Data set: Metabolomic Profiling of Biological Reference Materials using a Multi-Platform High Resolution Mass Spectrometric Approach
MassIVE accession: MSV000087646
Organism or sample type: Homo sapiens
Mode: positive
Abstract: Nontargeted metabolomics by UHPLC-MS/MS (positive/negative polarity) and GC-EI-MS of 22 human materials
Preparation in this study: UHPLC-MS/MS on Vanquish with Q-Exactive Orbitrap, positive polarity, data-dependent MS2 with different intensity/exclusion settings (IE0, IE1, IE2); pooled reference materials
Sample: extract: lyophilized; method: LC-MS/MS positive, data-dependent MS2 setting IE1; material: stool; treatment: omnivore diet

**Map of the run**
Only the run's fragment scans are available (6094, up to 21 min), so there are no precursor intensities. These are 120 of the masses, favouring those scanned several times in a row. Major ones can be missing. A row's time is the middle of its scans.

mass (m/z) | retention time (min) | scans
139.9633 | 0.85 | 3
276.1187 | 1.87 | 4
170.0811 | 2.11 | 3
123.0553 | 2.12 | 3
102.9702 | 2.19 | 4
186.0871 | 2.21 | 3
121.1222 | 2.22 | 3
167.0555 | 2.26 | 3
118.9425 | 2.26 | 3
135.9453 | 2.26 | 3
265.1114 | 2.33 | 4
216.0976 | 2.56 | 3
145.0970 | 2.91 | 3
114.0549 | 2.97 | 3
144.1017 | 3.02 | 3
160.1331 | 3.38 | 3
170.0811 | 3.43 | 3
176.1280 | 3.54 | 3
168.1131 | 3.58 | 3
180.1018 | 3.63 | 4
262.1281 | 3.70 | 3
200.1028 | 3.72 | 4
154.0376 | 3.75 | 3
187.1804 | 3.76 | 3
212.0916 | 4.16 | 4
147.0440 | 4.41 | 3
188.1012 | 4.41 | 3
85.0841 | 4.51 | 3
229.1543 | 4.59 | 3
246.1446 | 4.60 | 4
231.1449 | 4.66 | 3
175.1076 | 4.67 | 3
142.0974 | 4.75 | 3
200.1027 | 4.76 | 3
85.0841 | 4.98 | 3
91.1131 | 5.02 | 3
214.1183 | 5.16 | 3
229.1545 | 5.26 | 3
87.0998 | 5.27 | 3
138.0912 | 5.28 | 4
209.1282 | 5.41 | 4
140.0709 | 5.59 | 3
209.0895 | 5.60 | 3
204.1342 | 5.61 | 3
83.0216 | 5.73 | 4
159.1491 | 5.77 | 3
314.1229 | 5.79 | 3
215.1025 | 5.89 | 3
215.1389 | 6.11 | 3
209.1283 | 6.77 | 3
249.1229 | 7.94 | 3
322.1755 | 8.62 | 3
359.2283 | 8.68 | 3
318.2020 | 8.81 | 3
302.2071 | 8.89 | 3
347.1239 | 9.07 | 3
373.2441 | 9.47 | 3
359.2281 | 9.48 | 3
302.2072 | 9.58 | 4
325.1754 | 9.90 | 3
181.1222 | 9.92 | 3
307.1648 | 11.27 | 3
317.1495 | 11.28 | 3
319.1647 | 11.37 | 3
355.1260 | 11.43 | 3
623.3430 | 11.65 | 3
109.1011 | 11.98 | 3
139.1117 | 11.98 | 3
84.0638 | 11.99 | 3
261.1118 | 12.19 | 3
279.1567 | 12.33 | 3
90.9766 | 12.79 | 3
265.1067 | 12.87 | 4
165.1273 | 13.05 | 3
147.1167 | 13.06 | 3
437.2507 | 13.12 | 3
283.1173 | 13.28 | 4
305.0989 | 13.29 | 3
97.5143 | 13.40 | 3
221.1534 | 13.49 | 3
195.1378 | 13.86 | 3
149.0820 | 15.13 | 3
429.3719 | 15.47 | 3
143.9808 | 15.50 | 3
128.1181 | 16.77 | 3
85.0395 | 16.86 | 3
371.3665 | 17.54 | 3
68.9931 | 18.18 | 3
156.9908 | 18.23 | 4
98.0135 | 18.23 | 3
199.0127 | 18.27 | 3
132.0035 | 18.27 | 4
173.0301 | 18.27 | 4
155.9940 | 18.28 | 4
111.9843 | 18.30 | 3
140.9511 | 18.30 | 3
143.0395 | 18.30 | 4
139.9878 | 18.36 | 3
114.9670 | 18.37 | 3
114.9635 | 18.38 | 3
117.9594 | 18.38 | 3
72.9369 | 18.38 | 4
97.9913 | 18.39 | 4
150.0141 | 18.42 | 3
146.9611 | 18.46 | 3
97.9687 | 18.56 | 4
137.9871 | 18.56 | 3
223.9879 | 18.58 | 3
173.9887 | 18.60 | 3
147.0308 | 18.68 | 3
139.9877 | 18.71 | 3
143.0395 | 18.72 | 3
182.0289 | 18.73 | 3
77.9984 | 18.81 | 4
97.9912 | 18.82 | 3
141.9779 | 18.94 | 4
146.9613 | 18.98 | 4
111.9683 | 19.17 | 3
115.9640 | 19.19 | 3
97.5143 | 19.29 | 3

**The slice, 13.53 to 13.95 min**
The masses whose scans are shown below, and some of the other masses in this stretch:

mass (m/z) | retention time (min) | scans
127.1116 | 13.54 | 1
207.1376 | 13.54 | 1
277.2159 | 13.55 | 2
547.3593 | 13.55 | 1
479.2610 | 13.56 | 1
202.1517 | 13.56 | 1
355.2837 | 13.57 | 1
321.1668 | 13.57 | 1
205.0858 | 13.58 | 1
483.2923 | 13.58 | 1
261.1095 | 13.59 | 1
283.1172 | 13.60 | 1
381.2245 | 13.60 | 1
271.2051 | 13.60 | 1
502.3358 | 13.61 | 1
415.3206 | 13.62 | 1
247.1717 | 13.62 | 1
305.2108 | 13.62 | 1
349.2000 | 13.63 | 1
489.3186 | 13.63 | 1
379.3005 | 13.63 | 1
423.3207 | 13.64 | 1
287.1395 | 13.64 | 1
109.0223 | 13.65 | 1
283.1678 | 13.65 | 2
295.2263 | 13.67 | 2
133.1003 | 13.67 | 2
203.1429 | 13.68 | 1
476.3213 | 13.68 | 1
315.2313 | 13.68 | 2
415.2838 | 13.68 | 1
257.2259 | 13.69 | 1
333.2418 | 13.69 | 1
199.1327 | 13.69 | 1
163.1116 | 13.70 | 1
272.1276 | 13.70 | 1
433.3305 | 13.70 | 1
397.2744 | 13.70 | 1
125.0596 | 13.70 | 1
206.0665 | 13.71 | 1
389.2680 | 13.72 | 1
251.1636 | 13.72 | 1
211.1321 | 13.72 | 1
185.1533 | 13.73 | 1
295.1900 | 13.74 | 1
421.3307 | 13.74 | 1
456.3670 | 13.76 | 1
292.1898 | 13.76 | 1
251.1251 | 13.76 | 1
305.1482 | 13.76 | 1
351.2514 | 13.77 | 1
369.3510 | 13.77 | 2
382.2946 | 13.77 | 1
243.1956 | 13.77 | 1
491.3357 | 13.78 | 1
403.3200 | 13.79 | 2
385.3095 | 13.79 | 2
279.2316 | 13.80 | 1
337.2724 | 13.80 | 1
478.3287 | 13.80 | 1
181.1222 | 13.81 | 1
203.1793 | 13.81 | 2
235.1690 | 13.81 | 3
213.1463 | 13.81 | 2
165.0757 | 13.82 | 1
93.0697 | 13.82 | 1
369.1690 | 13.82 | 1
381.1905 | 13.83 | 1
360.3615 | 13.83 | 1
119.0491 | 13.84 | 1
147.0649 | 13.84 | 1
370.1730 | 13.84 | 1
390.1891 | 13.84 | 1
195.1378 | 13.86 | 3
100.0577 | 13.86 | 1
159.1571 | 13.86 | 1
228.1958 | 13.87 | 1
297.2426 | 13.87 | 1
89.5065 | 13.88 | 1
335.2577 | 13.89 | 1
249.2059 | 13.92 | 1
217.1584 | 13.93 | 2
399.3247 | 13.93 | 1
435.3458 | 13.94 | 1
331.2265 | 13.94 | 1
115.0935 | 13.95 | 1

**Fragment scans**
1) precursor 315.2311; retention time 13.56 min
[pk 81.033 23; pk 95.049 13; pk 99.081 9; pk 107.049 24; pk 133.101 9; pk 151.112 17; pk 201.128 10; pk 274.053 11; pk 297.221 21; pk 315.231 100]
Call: The ion is C21H31O2+.
Peak assignments:
  81.033 C5H5O+
  95.049 C6H7O+
  99.081 C6H11O+
  107.049 C7H7O+
  133.101 C10H13+
  151.112 C10H15O+
  201.128 C14H17O+
  297.221 C21H29O+ (H2O lost)
  315.231 C21H31O2+ (precursor)

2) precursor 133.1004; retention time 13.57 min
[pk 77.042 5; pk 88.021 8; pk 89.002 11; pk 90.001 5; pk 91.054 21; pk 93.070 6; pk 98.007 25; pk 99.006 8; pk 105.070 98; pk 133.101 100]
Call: The ion is C10H13+.
Peak assignments:
  91.054 C7H7+ (C3H6 lost)
  93.070 C7H9+ (C3H4 lost)
  105.070 C8H9+ (C2H4 lost)
  133.101 C10H13+ (precursor)

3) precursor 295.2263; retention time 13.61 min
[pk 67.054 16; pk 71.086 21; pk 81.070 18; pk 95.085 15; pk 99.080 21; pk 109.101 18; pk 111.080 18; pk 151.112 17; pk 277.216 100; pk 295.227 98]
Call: Likely formula C18H30O3 ([M+H]+, ion C18H31O3+). Likely class: Fatty Acyls.
Peak assignments:
  67.054 C5H7+
  71.086 C5H11+
  81.070 C6H9+
  95.085 C7H11+
  99.080 C6H11O+
  109.101 C8H13+
  111.080 C7H11O+
  151.112 C10H15O+
  277.216 C18H29O2+ (H2O lost)
  295.227 C18H31O3+ (precursor)

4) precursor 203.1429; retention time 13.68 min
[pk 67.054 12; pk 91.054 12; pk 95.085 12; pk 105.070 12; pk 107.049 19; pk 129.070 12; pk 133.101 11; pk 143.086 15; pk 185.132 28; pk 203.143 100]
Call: The ion is C14H19O+.
Peak assignments:
  67.054 C5H7+
  91.054 C7H7+
  95.085 C7H11+
  105.070 C8H9+ (C6H10O lost)
  107.049 C7H7O+ (C7H12 lost)
  129.070 C10H9+ (C4H10O lost)
  133.101 C10H13+ (C4H6O lost)
  143.086 C11H11+ (C3H8O lost)
  185.132 C14H17+ (H2O lost)
  203.143 C14H19O+ (precursor)

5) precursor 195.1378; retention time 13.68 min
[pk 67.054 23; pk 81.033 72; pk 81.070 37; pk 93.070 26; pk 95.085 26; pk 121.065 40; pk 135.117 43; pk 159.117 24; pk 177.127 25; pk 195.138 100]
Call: The ion is C12H19O2+.
Peak assignments:
  67.054 C5H7+
  81.033 C5H5O+
  81.070 C6H9+
  93.070 C7H9+
  95.085 C7H11+
  121.065 C8H9O+ (C4H10O lost)
  135.117 C10H15+ (C2H4O2 lost)
  159.117 C12H15+ (2 H2O lost)
  177.127 C12H17O+ (H2O lost)
  195.138 C12H19O2+ (precursor)

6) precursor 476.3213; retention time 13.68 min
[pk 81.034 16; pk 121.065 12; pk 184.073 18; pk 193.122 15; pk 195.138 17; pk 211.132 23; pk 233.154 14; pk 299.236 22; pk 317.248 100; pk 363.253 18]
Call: Formula candidates: C24H46NO8+, score 0.83. Under C24H46NO8+: peaks explained: 363.253 C22H35O4+, 317.248 C21H33O2+, 299.236 C21H31O+, 233.154 C15H21O2+, 211.132 C12H19O3+, 195.138 C12H19O2+, 193.122 C12H17O2+, 121.065 C8H9O+, 81.034 C5H5O+.

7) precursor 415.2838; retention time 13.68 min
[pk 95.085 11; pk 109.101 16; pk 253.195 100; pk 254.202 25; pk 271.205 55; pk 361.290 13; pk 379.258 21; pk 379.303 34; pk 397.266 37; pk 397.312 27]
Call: Ion formula probably C26H39O4+.
Peak assignments:
  95.085 C7H11+
  109.101 C8H13+
  253.195 C19H25+
  254.202 C19H26+•
  271.205 C19H27O+

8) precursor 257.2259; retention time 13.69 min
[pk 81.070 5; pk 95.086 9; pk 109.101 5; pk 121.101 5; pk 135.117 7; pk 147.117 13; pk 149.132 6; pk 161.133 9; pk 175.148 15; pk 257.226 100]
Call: The ion is C19H29+. Likely class: Steroids and steroid derivatives.
Peak assignments:
  81.070 C6H9+
  95.086 C7H11+
  109.101 C8H13+
  121.101 C9H13+
  135.117 C10H15+
  147.117 C11H15+
  149.132 C11H17+
  161.133 C12H17+ (C7H12 lost)
  175.148 C13H19+ (C6H10 lost)
  257.226 C19H29+ (precursor)
Candidates, with the chance of each:
  Androstane-3,17-diol, CC12CCC3C(CCC4CC(O)CCC43C)C1CCC2O as [M+H-2H2O]+, p=14%
  CC12CCCC1C1CC=C3CC(O)CCC3(C)C1CC2 as [M+H-H2O]+, p=9%
  CC12CCCC=C1CCC1C2CCC2(C)C(O)CCC12 as [M+H-H2O]+, p=9%
  something else, p=68%

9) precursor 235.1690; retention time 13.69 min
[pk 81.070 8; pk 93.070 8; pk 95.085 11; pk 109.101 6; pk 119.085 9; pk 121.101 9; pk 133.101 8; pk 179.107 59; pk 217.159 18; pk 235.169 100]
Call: Likely formula C15H22O2 ([M+H]+, ion C15H23O2+).
Peak assignments:
  81.070 C6H9+
  93.070 C7H9+
  95.085 C7H11+
  109.101 C8H13+
  119.085 C9H11+
  121.101 C9H13+
  133.101 C10H13+
  179.107 C11H15O2+ (C4H8 lost)
  217.159 C15H21O+ (H2O lost)
  235.169 C15H23O2+ (precursor)
Candidates for C15H22O2 [M+H]+, with the chance of each:
  Valerenic acid, CC(=CC1CCC(C)C2CCC(C)=C12)C(=O)O, p=46%
  3,5-Ditert-butyl-4-hydroxybenzaldehyde, CC(C)(C)c1cc(C=O)cc(C(C)(C)C)c1O, p=4%
  something else, p=50%

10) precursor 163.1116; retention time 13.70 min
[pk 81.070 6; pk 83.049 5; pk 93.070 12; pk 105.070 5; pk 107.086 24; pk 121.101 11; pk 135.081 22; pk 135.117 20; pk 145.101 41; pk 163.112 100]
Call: The ion is C11H15O+.
Peak assignments:
  81.070 C6H9+ (C5H6O lost)
  83.049 C5H7O+ (C6H8 lost)
  93.070 C7H9+ (C4H6O lost)
  105.070 C8H9+ (C3H6O lost)
  107.086 C8H11+ (C3H4O lost)
  121.101 C9H13+ (C2H2O lost)
  135.081 C9H11O+ (C2H4 lost)
  135.117 C10H15+ (CO lost)
  145.101 C11H13+ (H2O lost)
  163.112 C11H15O+ (precursor)

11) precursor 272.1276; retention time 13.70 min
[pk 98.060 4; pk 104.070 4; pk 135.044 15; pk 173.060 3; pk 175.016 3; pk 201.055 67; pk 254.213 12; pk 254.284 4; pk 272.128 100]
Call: The ion is C16H18NO3+. Likely class: Benzodioxoles.
Peak assignments:
  98.060 C5H8NO+
  104.070 C4H10NO2+
  135.044 C8H7O2+
  173.060 C11H9O2+ (C5H9NO lost)
  201.055 C12H9O3+ (C4H9N lost)
  272.128 C16H18NO3+ (precursor)

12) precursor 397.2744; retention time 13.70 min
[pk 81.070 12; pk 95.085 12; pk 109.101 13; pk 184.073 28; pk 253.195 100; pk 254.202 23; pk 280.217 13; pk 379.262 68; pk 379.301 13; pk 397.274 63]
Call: Ion formula probably C26H37O3+.
Peak assignments:
  81.070 C6H9+
  95.085 C7H11+
  109.101 C8H13+
  253.195 C19H25+
  254.202 C19H26+•
  379.262 C26H35O2+ (H2O lost)
  397.274 C26H37O3+ (precursor)

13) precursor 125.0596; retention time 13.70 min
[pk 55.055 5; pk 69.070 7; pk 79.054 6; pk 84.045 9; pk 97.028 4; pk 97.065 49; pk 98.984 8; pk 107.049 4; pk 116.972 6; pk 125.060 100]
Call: The ion is C7H9O2+.
Peak assignments:
  55.055 C4H7+ (C3H2O2 lost)
  69.070 C5H9+ (C2O2 lost)
  79.054 C6H7+ (CH2O2 lost)
  97.028 C5H5O2+ (C2H4 lost)
  97.065 C6H9O+ (CO lost)
  107.049 C7H7O+ (H2O lost)
  125.060 C7H9O2+ (precursor)

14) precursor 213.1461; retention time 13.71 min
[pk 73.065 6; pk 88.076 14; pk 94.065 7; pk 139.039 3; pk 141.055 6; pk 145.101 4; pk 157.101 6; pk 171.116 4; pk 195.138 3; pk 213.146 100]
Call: Fragments with one fitting formula: 73.065 C4H9O+.

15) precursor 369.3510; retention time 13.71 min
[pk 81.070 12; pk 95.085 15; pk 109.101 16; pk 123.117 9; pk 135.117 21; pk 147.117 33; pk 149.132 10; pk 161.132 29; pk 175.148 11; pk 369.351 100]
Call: The ion is C27H45+. Likely class: Steroids and steroid derivatives.
Peak assignments:
  81.070 C6H9+
  95.085 C7H11+
  109.101 C8H13+
  123.117 C9H15+
  135.117 C10H15+
  147.117 C11H15+
  149.132 C11H17+
  161.132 C12H17+
  175.148 C13H19+
  369.351 C27H45+ (precursor)

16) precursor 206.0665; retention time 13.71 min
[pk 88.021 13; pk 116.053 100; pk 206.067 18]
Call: Likely formula C8H15NOS2 ([M+H]+, ion C8H16NOS2+).
Peak assignments:
  88.021 C3H6NS+
  116.053 C5H10NS+ (C3H6OS lost)
  206.067 C8H16NOS2+ (precursor)
Candidates for C8H15NOS2 [M+H]+, with the chance of each:
  oxiran-2-ylmethyl N,N-diethylcarbamodithioate, CCN(CC)C(=S)SCC1CO1, p=17%
  2-oxopropyl N,N-diethylcarbamodithioate, CCN(CC)C(=S)SCC(C)=O, p=9%
  something else, p=74%

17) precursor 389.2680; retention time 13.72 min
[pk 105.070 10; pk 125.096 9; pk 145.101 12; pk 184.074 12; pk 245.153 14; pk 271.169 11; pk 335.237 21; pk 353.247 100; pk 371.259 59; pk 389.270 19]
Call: The ion is C24H37O4+. Likely class: Steroids and steroid derivatives.
Peak assignments:
  105.070 C8H9+
  125.096 C8H13O+
  145.101 C11H13+
  245.153 C16H21O2+
  271.169 C18H23O2+
  335.237 C24H31O+ (3 H2O lost)
  353.247 C24H33O2+ (2 H2O lost)
  371.259 C24H35O3+ (H2O lost)
  389.270 C24H37O4+ (precursor)

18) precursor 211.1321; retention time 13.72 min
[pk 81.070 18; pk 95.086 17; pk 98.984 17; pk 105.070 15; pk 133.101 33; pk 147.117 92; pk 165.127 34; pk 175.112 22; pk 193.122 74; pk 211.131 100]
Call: The ion is C12H19O3+.
Peak assignments:
  81.070 C6H9+
  95.086 C7H11+
  105.070 C8H9+
  133.101 C10H13+ (C2H6O3 lost)
  147.117 C11H15+ (CH2O2 + H2O lost)
  165.127 C11H17O+ (CH2O2 lost)
  175.112 C12H15O+ (2 H2O lost)
  193.122 C12H17O2+ (H2O lost)
  211.131 C12H19O3+ (precursor)

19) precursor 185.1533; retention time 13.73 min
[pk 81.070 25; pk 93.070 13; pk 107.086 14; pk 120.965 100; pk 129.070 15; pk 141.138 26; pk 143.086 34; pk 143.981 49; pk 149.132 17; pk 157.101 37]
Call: Likely formula C11H20O2 ([M+H]+, ion C11H21O2+).

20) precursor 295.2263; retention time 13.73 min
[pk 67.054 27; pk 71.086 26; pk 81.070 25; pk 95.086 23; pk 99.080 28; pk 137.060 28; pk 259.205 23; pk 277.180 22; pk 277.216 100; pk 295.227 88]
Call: The ion is C18H31O3+.
Peak assignments:
  67.054 C5H7+
  71.086 C5H11+
  81.070 C6H9+
  95.086 C7H11+
  99.080 C6H11O+
  137.060 C8H9O2+
  259.205 C18H27O+ (2 H2O lost)
  277.216 C18H29O2+ (H2O lost)
  295.227 C18H31O3+ (precursor)

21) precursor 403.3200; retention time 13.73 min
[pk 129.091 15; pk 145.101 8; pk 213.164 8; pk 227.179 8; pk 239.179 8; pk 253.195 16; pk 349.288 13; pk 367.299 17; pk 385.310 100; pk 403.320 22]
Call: The ion is C26H43O3+.
Peak assignments:
  129.091 C7H13O2+
  145.101 C11H13+
  213.164 C16H21+
  227.179 C17H23+
  349.288 C26H37+ (3 H2O lost)
  367.299 C26H39O+ (2 H2O lost)
  385.310 C26H41O2+ (H2O lost)
  403.320 C26H43O3+ (precursor)

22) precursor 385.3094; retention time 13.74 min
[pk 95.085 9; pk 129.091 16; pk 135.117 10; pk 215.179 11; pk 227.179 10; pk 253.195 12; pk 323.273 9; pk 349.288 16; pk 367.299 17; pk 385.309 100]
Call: The ion is C26H41O2+. Likely class: Steroids and steroid derivatives.
Peak assignments:
  95.085 C7H11+
  129.091 C7H13O2+
  135.117 C10H15+
  215.179 C16H23+
  227.179 C17H23+
  253.195 C19H25+
  323.273 C24H35+ (C2H6O2 lost)
  349.288 C26H37+ (2 H2O lost)
  367.299 C26H39O+ (H2O lost)
  385.309 C26H41O2+ (precursor)

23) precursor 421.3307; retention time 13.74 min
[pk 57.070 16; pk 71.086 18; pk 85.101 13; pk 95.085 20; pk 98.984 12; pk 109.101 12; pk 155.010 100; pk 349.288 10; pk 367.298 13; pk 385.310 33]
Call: The ion is C26H45O4+. A better scan would help confirm this.
Peak assignments:
  57.070 C4H9+
  71.086 C5H11+
  85.101 C6H13+
  95.085 C7H11+
  109.101 C8H13+
  349.288 C26H37+
  367.298 C26H39O+ (3 H2O lost)
  385.310 C26H41O2+ (2 H2O lost)

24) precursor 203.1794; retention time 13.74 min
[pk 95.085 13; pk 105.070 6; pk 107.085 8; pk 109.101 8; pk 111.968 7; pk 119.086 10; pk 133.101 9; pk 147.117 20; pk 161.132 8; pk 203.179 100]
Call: The ion is C15H23+.
Peak assignments:
  95.085 C7H11+
  105.070 C8H9+ (C7H14 lost)
  107.085 C8H11+ (C7H12 lost)
  109.101 C8H13+ (C7H10 lost)
  119.086 C9H11+ (C6H12 lost)
  133.101 C10H13+ (C5H10 lost)
  147.117 C11H15+ (C4H8 lost)
  161.132 C12H17+ (C3H6 lost)
  203.179 C15H23+ (precursor)

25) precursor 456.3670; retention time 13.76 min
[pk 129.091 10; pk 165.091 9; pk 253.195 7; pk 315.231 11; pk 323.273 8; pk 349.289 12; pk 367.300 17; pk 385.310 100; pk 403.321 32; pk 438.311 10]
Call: Likely formula C26H46O5 ([M+NH4]+, ion C26H50NO5+).
Peak assignments:
  129.091 C7H13O2+
  165.091 C10H13O2+
  323.273 C24H35+
  367.300 C26H39O+
  385.310 C26H41O2+
  403.321 C26H43O3+ (2 H2O + NH3 lost)
Candidates for C26H46O5 [M+NH4]+, with the chance of each:
  CC(O)C(O)CCC(C)C1CCC2C3C(O)CC4CC(O)CCC4(C)C3CC(O)C12C, p=25%
  CC(CCC(O)CCO)C1CCC2C3C(O)CC4CC(O)CCC4(C)C3CC(O)C12C, p=22%
  CC(CC(O)CCCO)C1CCC2C3C(O)CC4CC(O)CCC4(C)C3CC(O)C12C, p=3%
  something else, p=50%

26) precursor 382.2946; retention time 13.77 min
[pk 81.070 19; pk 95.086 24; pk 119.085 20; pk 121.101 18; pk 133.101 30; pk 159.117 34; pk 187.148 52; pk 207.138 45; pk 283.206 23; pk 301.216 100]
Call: Likely formula C22H36O4 ([M+NH4]+, ion C22H40NO4+).
Peak assignments:
  81.070 C6H9+
  95.086 C7H11+
  119.085 C9H11+
  121.101 C9H13+
  133.101 C10H13+
  159.117 C12H15+
  187.148 C14H19+
  207.138 C13H19O2+
  283.206 C20H27O+
  301.216 C20H29O2+

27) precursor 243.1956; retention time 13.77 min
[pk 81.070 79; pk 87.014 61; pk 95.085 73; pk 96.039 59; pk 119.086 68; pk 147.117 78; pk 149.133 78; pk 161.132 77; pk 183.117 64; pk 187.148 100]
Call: Ion formula probably C14H27O3+. Another ion of the same compound would help confirm this.
Peak assignments:
  81.070 C6H9+
  95.085 C7H11+
  119.086 C9H11+
  147.117 C11H15+
  149.133 C11H17+
  161.132 C12H17+

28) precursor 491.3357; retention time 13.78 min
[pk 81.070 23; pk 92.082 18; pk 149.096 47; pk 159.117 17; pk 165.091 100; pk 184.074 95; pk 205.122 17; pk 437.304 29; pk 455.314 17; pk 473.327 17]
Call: Precursor ion composition C29H47O6+; no structure assigned.
Peak assignments:
  81.070 C6H9+
  149.096 C10H13O+
  159.117 C12H15+
  165.091 C10H13O2+
  205.122 C13H17O2+
  437.304 C29H41O3+ (3 H2O lost)
  455.314 C29H43O4+ (2 H2O lost)
  473.327 C29H45O5+ (H2O lost)

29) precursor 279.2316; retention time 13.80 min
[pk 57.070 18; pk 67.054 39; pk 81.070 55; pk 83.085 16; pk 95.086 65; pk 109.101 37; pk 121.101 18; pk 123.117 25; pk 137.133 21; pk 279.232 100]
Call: The ion is C18H31O2+. Likely class: Fatty Acyls.
Peak assignments:
  57.070 C4H9+
  67.054 C5H7+
  81.070 C6H9+
  83.085 C6H11+
  95.086 C7H11+
  109.101 C8H13+
  121.101 C9H13+
  123.117 C9H15+
  137.133 C10H17+
  279.232 C18H31O2+ (precursor)

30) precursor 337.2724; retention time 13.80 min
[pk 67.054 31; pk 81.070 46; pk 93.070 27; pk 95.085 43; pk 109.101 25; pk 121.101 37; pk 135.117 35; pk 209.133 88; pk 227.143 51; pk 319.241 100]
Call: The ion is C21H37O3+. May be an in-source fragment.
Peak assignments:
  67.054 C5H7+
  81.070 C6H9+
  93.070 C7H9+
  95.085 C7H11+
  109.101 C8H13+
  121.101 C9H13+
  135.117 C10H15+

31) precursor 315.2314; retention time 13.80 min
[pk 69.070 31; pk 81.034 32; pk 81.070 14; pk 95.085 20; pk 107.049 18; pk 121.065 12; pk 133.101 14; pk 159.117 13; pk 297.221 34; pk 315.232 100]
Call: The ion is C21H31O2+.
Peak assignments:
  69.070 C5H9+
  81.034 C5H5O+
  81.070 C6H9+
  95.085 C7H11+
  107.049 C7H7O+
  121.065 C8H9O+
  133.101 C10H13+
  159.117 C12H15+
  297.221 C21H29O+ (H2O lost)
  315.232 C21H31O2+ (precursor)

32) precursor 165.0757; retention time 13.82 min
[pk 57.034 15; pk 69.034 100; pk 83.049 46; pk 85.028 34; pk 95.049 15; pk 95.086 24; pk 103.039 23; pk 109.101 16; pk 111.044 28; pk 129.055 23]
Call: The ion is C6H13O5+.
Peak assignments:
  57.034 C3H5O+
  69.034 C4H5O+
  83.049 C5H7O+
  85.028 C4H5O2+
  103.039 C4H7O3+ (C2H6O2 lost)
  111.044 C6H7O2+ (3 H2O lost)
  129.055 C6H9O3+ (2 H2O lost)

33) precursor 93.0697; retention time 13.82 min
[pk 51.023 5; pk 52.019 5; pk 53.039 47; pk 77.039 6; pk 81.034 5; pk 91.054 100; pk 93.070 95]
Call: The ion is C7H9+.

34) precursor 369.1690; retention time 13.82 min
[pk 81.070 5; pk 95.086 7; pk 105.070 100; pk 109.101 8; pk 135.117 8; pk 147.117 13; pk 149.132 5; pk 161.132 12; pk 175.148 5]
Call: The ion is C22H25O5+.
Peak assignments:
  81.070 C6H9+
  95.086 C7H11+
  105.070 C8H9+
  109.101 C8H13+
  135.117 C10H15+
  147.117 C11H15+
  149.132 C11H17+
  161.132 C12H17+
  175.148 C13H19+
Candidates for C22H24O5 [M+H]+, with the chance of each:
  Cc1ccc(C2OCC3OC4COC(c5ccc(C)cc5)OC4C3O2)cc1 (in silico), p=7%
  Cc1ccc(COC2COC3C(OC(=O)c4ccc(C)cc4)COC23)cc1, p=6%
  Cc1ccc(C2OCC3OCC4OC(c5ccc(C)cc5)OC4C3O2)cc1 (in silico), p=3%
  something else, p=84%

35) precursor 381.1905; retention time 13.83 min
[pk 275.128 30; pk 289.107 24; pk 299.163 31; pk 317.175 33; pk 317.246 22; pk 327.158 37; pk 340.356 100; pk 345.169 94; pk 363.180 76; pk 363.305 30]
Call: The ion is C20H29O7+.
Peak assignments:
  275.128 C16H19O4+
  317.175 C19H25O4+ (CH2O2 + H2O lost)
  327.158 C20H23O4+ (3 H2O lost)
  345.169 C20H25O5+ (2 H2O lost)
  363.180 C20H27O6+ (H2O lost)

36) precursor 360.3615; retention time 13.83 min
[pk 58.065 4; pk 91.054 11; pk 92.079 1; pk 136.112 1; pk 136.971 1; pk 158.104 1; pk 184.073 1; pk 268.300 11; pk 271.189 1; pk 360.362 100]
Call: Cetalkonium, CCCCCCCCCCCCCCCC[N+](C)(C)Cc1ccccc1 or a close isomer (C25H46N, [M]+). Likely class: Benzene and substituted derivatives.
Peak assignments:
  58.065 C3H8N+
  91.054 C7H7+
  136.112 C9H14N+
  268.300 C18H38N+ (C7H8 lost)
  360.362 C25H46N+ (precursor)

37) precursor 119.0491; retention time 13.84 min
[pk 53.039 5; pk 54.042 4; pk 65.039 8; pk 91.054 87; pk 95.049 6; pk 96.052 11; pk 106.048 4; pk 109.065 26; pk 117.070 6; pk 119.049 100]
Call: The ion is C8H7O+.
Peak assignments:
  53.039 C4H5+ (C4H2O lost)
  65.039 C5H5+ (C3H2O lost)
  91.054 C7H7+ (CO lost)
  119.049 C8H7O+ (precursor)

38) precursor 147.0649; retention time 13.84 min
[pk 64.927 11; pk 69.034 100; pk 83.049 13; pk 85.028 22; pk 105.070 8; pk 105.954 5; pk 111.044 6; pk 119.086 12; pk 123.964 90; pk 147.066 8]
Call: The ion is C6H11O4+.
Peak assignments:
  69.034 C4H5O+ (C2H6O3 lost)
  83.049 C5H7O+ (CH2O2 + H2O lost)
  85.028 C4H5O2+ (C2H6O2 lost)
  111.044 C6H7O2+ (2 H2O lost)
  147.066 C6H11O4+ (precursor)
Candidates, with the chance of each:
  Isosorbide, OC1COC2C(O)COC12 as [M+H]+, p=21%
  1,5-anhydro-glucitol, OCC1OCC(O)C(O)C1O as [M+H-H2O]+, p=8%
  Arabino-2-deoxyhexose, OCC1OC(O)CC(O)C1O as [M+H-H2O]+, p=7%
  2-[(1R)-1,2-dihydroxyethyl]oxolane-3,4-diol, OCC(O)C1OCC(O)C1O as [M+H-H2O]+, p=5%
  5-[(1R)-1,2-dihydroxyethyl]oxolane-2,4-diol, OCC(O)C1OC(O)CC1O as [M+H-H2O]+, p=3%
  something else, p=56%

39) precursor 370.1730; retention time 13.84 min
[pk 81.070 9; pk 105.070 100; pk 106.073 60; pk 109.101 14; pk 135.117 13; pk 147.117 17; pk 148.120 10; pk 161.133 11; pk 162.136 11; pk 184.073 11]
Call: The ion is C22H25O5+. What was isolated is the M+1 isotope of that ion.

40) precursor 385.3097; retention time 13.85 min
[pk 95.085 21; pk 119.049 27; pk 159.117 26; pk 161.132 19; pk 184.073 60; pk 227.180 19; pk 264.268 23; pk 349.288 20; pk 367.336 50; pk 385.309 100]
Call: Losses from the precursor: 2 H2O to 349.288. Fragments with one fitting formula: 161.132 C12H17+, 159.117 C12H15+, 95.085 C7H11+.

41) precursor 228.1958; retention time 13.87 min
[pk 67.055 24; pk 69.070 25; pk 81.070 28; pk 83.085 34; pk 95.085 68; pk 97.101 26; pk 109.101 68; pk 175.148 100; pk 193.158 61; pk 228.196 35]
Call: The ion is C13H26NO2+. Likely class: Fatty Acyls.
Peak assignments:
  67.055 C5H7+
  69.070 C5H9+
  81.070 C6H9+
  83.085 C6H11+
  95.085 C7H11+
  97.101 C7H13+
  109.101 C8H13+
  175.148 C13H19+ (2 H2O + NH3 lost)
  193.158 C13H21O+ (H2O + NH3 lost)
  228.196 C13H26NO2+ (precursor)

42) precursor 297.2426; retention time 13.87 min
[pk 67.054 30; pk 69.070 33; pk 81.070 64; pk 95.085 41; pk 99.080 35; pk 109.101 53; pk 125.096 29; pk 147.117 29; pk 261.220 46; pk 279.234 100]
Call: The ion is C18H33O3+.
Peak assignments:
  67.054 C5H7+
  69.070 C5H9+
  81.070 C6H9+
  95.085 C7H11+
  99.080 C6H11O+
  109.101 C8H13+
  125.096 C8H13O+
  147.117 C11H15+
  261.220 C18H29O+ (2 H2O lost)

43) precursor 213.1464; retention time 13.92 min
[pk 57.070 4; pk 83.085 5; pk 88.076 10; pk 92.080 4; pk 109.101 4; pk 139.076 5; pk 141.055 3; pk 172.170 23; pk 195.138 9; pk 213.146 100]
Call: Fragments with one fitting formula: 139.076 C8H11O2+, 83.085 C6H11+, 57.070 C4H9+.

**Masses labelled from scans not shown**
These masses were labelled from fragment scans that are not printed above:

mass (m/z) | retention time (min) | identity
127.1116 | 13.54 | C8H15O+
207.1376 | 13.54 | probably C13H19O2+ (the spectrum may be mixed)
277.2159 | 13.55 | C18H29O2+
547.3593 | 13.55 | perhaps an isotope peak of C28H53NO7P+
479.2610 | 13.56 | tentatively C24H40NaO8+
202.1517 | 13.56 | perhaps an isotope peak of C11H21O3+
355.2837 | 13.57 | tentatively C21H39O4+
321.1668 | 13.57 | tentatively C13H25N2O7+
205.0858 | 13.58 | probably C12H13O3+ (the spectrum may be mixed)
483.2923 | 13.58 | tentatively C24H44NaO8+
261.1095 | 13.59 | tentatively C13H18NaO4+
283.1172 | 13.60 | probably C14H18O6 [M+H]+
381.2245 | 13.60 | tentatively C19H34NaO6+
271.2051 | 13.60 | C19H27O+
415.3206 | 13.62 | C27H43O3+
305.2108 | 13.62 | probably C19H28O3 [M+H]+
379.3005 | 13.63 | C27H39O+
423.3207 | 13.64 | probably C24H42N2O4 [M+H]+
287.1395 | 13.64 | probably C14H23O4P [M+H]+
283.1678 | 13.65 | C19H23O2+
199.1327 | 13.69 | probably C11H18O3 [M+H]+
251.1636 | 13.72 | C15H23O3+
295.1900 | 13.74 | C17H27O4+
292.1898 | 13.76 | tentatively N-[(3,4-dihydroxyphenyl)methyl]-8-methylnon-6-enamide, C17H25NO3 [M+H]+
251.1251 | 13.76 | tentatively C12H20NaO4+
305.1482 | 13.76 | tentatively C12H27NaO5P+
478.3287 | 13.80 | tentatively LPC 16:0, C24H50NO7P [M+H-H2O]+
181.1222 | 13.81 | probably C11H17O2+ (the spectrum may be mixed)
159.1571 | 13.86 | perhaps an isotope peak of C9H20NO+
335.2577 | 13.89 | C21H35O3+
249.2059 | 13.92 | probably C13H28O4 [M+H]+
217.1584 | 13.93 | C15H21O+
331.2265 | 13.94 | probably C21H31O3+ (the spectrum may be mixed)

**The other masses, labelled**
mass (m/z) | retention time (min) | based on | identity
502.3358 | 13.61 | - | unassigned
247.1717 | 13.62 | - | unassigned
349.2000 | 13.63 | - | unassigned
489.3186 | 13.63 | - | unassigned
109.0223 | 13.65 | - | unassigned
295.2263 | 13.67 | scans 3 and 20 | probably C18H30O3 [M+H]+
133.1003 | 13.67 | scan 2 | C10H13+
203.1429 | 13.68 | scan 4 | C14H19O+
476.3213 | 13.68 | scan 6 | unassigned
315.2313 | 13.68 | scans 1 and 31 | C21H31O2+
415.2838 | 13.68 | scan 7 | tentatively C26H39O4+
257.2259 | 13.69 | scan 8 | C19H29+
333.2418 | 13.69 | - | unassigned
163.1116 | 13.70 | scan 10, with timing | probably [M+H-2H2O]+ of the molecule that gives 199.1327 (C11H18O3)
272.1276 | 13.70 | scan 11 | C16H18NO3+
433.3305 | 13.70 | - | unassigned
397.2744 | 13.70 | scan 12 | tentatively C26H37O3+
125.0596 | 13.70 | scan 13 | C7H9O2+
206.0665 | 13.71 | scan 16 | probably C8H15NOS2 [M+H]+
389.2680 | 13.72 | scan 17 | C24H37O4+
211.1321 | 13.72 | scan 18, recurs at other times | C12H19O3+ (perhaps background, or a peak's tail)
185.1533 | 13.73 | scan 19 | probably C11H20O2 [M+H]+
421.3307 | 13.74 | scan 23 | probably C26H45O4+
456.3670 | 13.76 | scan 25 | probably C26H46O5 [M+NH4]+
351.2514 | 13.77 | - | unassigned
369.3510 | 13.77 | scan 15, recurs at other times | C27H45+ (perhaps background, or a peak's tail)
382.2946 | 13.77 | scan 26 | probably C22H36O4 [M+NH4]+
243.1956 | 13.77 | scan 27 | tentatively C14H27O3+
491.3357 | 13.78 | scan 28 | C29H47O6+
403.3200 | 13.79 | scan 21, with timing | probably [M+H-2H2O]+ of the molecule that gives 456.3670 (C26H46O5)
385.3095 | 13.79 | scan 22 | C26H41O2+
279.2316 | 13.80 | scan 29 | C18H31O2+
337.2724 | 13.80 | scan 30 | probably C21H37O3+
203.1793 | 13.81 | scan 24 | C15H23+
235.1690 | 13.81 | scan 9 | probably C15H22O2 [M+H]+
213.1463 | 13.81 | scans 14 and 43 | unassigned
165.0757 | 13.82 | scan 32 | C6H13O5+
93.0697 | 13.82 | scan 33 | probably C7H9+
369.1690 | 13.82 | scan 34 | C22H25O5+
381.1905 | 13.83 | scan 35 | C20H29O7+
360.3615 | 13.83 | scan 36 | Cetalkonium or an isomer, C25H46N [M]+, usually a lab contaminant
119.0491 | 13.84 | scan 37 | C8H7O+
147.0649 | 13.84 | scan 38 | C6H11O4+
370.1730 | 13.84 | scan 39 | perhaps an isotope peak of C22H25O5+
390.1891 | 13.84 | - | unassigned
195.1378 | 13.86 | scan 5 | C12H19O2+
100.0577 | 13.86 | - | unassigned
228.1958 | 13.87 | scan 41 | C13H26NO2+
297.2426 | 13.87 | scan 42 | C18H33O3+
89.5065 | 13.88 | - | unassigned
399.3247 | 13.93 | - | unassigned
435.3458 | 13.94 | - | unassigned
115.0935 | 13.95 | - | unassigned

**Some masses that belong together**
- At 13.69 min, 2 masses probably come from one molecule, C11H18O3: 199.1327 [M+H]+ and 163.1116 [M+H-2H2O]+.
- At 13.76 min, 2 masses probably come from one molecule, C26H46O5: 456.3670 [M+NH4]+ and 403.3200 [M+H-2H2O]+.